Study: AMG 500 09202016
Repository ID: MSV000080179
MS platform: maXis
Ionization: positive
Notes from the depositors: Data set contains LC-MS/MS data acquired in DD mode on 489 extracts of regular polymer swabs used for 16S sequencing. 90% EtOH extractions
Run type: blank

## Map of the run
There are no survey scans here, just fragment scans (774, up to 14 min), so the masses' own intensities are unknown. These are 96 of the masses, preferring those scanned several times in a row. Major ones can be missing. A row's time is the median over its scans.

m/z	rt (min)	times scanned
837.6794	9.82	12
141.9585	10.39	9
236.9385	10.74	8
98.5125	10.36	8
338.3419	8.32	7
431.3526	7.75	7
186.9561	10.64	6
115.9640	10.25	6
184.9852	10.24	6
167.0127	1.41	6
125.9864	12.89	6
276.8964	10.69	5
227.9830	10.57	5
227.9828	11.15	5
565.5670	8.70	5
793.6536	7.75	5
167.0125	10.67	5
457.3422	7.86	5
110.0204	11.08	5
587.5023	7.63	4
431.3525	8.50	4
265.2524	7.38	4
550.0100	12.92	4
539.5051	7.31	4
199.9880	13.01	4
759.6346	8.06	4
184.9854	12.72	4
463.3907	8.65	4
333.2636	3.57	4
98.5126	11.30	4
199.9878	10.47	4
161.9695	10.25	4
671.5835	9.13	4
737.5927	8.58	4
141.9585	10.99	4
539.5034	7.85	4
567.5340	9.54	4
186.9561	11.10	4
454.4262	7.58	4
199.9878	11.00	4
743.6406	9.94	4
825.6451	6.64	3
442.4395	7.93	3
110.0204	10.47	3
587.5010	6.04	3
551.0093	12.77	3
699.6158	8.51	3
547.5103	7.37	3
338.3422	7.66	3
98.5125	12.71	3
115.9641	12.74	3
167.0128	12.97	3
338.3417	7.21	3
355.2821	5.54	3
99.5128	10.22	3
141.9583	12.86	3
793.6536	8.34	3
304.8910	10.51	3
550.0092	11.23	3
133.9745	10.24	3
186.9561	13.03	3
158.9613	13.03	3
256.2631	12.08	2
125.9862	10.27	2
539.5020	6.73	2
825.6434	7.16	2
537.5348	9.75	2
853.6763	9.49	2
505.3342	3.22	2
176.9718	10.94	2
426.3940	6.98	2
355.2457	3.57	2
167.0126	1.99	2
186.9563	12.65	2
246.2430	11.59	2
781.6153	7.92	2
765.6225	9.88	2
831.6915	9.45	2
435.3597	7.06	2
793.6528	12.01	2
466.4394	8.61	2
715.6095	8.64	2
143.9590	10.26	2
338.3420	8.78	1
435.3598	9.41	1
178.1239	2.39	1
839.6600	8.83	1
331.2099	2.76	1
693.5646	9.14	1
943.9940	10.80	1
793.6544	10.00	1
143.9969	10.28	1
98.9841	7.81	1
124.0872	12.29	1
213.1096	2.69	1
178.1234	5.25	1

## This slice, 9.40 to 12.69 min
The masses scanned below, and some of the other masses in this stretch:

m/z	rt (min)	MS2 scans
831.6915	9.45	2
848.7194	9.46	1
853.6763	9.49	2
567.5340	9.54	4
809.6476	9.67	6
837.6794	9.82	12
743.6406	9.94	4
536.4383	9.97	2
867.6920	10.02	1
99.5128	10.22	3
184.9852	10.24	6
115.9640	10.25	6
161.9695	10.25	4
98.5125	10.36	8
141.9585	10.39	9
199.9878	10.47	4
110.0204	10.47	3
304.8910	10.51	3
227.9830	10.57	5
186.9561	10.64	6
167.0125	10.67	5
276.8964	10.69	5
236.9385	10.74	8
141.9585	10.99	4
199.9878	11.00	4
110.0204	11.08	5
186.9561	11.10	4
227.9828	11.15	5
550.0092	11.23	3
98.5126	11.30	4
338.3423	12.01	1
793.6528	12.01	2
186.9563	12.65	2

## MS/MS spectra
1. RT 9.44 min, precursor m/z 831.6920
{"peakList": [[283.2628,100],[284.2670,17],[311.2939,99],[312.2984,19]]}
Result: The ion is C48H95O10+. This ion alone may not settle the call. Estimated probability 0.91.
Peak formulas, by exact mass: 283.2628: C18H35O2+; 311.2939: C20H39O2+

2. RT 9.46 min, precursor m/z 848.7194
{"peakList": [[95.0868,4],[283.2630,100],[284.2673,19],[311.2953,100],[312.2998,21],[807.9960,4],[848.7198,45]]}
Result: [M+NH4]+ of C48H94O10; a weak lead is CCCCCCCCCCCCCCCCCC(=O)OCCOCCOCCOCCOCCOCCOCCOC(=O)CCCCCCCCCCCCCCC or something close to it. Estimated probability 0.53. Class: Glycerolipids.
Ranked candidates for C48H94O10 [M+NH4]+: CCCCCCCCCCCCCCCCCC(=O)OCCOCCOCCOCCOCCOCCOCCOC(=O)CCCCCCCCCCCCCCC, p=0.44; none of these, p=0.56
Peak formulas, by exact mass: 283.2630: C18H35O2+; 311.2953: C20H39O2+; 848.7198: C48H98NO10+ precursor

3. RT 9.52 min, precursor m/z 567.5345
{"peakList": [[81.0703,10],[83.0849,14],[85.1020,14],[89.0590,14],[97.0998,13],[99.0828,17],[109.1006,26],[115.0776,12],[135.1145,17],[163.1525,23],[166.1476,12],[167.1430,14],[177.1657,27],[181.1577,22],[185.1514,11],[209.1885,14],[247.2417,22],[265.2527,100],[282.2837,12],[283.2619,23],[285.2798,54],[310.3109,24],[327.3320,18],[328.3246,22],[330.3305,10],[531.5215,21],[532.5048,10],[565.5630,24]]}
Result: The ion is C36H71O4+. Estimated probability 0.92. Class: Fatty Acyls.
Peak formulas, by exact mass: 81.0703: C6H9+; 83.0849: C6H11+; 85.1020: C6H13+; 109.1006: C8H13+; 167.1430: C11H19O+; 181.1577: C12H21O+; 209.1885: C14H25O+; 247.2417: C18H31+; 265.2527: C18H33O+; 283.2619: C18H35O2+; 285.2798: C18H37O2+

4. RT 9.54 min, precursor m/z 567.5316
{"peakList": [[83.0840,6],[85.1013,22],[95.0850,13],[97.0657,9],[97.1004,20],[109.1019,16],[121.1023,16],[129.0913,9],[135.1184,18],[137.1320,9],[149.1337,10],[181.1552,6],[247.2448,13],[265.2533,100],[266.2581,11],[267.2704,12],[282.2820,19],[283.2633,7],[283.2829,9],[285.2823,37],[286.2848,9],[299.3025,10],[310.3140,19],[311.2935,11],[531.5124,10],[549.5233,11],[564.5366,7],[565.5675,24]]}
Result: The ion is C36H71O4+. A better scan would help confirm this. Estimated probability 0.90.
Peak formulas, by exact mass: 85.1013: C6H13+; 95.0850: C7H11+; 97.0657: C6H9O+; 97.1004: C7H13+; 109.1019: C8H13+; 129.0913: C7H13O2+; 137.1320: C10H17+; 265.2533: C18H33O+; 283.2633: C18H35O2+; 311.2935: C20H39O2+; 531.5124: C36H67O2+ (2 H2O lost); 549.5233: C36H69O3+ (H2O lost)

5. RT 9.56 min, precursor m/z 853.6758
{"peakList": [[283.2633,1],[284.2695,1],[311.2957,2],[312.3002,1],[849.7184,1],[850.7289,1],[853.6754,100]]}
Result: Comes out with scan 2, and the two masses fit one molecule, C48H94O10, as [M+NH4]+ there and [M+Na]+ here. [M+Na]+ of C48H94O10; a weak lead is CCCCCCCCCCCCCCCCCC(=O)OCCOCCOCCOCCOCCOCCOCCOC(=O)CCCCCCCCCCCCCCC or something close to it. This ion alone may not settle the call. Estimated probability 0.61.
Peak formulas, by exact mass: 283.2633: C18H35O2+; 311.2957: C20H39O2+; 853.6754: C48H94NaO10+ precursor

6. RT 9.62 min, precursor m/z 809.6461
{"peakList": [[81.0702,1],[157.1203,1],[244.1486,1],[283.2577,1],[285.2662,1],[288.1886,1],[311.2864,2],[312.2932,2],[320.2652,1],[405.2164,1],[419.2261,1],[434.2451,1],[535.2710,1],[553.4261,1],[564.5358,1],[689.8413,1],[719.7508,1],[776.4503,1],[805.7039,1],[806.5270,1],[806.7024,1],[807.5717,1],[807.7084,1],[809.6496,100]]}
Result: Tentative composition C46H90NaO9+. This ion alone may not settle the call.

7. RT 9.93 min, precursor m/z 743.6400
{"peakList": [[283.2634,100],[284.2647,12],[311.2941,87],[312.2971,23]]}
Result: Tentative composition C44H87O8+. Estimated probability 0.68.
Ranked candidates for C44H86O8 [M+H]+: CCCCCCCCCCCCCCCCCC(=O)OCCOCCOCCOCCOCCOC(=O)CCCCCCCCCCCCCCC, p=0.27; none of these, p=0.73
Peak formulas, by exact mass: 283.2634: C18H35O2+; 311.2941: C20H39O2+

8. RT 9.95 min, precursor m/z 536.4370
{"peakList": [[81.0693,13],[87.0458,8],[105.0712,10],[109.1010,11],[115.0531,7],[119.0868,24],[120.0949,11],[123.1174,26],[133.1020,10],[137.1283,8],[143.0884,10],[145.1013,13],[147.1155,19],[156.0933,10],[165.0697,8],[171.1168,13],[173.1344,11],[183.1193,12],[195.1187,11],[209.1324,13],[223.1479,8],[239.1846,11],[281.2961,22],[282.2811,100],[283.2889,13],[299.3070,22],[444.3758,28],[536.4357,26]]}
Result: Formula: undetermined. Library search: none.

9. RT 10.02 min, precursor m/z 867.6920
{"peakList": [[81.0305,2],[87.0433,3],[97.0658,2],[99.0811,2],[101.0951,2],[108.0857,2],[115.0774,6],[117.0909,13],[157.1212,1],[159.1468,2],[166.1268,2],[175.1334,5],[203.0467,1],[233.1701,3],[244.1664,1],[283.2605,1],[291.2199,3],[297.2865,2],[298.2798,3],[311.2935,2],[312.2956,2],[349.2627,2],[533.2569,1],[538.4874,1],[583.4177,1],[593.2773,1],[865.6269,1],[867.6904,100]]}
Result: Formula: undetermined. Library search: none.

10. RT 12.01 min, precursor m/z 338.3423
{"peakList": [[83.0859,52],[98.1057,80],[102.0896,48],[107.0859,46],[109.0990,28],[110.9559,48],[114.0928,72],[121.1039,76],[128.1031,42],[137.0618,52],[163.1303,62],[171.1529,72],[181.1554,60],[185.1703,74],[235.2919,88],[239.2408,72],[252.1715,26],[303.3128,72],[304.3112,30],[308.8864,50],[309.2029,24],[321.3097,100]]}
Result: Formula: undetermined. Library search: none.

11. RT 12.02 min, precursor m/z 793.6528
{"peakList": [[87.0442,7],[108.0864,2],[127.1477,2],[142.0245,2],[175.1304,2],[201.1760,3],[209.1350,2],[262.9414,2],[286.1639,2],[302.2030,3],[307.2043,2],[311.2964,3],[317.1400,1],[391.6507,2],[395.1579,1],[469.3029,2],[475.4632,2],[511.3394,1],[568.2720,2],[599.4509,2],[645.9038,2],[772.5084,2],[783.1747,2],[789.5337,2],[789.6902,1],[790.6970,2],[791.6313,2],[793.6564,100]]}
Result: Formula: undetermined. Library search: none.

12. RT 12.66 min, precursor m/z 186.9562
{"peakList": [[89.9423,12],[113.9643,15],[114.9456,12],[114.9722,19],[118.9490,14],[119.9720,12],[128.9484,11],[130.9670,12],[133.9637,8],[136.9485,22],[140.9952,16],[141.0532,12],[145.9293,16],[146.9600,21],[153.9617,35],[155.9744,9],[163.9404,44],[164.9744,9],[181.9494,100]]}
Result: Reads as inorganic or metal-containing ion. A better scan would help confirm this. Estimated probability 0.78.

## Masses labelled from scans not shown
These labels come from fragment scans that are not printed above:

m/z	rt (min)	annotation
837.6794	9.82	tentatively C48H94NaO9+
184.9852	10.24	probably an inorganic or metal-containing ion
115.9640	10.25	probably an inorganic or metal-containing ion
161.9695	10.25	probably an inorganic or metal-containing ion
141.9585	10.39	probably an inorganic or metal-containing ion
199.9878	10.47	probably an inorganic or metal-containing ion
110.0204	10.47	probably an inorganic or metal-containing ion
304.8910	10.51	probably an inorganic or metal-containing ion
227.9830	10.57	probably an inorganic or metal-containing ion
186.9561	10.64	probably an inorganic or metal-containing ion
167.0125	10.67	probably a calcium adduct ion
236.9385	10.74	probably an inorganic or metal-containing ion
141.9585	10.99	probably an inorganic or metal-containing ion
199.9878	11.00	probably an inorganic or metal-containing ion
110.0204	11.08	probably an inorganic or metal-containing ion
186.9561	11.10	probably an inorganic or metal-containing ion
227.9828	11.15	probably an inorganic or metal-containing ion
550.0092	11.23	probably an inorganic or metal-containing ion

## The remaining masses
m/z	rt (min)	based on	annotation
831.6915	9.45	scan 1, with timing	probably [M+H]+ of the molecule that gives 848.7194 (C48H94O10), usually a lab contaminant
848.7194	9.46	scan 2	tentatively CCCCCCCCCCCCCCCCCC(=O)OCCOCCOCCOCCOCCOCCOCCOC(=O)CCCCCCCCCCCCCCC or an isomer, C48H94O10 [M+NH4]+, usually a lab contaminant
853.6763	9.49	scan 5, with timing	probably [M+Na]+ of the molecule that gives 848.7194 (C48H94O10), usually a lab contaminant
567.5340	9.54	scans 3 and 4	C36H71O4+
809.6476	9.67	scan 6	tentatively C46H90NaO9+
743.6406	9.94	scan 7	tentatively C44H87O8+
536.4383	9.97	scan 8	not assigned
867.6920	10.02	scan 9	not assigned
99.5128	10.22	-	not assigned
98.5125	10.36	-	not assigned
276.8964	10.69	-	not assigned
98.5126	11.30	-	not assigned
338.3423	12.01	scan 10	not assigned
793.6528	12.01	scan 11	not assigned
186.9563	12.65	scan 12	probably an inorganic or metal-containing ion

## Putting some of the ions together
- At 9.46 min, 3 masses probably come from one molecule, tentatively CCCCCCCCCCCCCCCCCC(=O)OCCOCCOCCOCCOCCOCCOCCOC(=O)CCCCCCCCCCCCCCC or an isomer (C48H94O10), usually a lab contaminant: 848.7194 [M+NH4]+, 831.6915 [M+H]+ and 853.6763 [M+Na]+.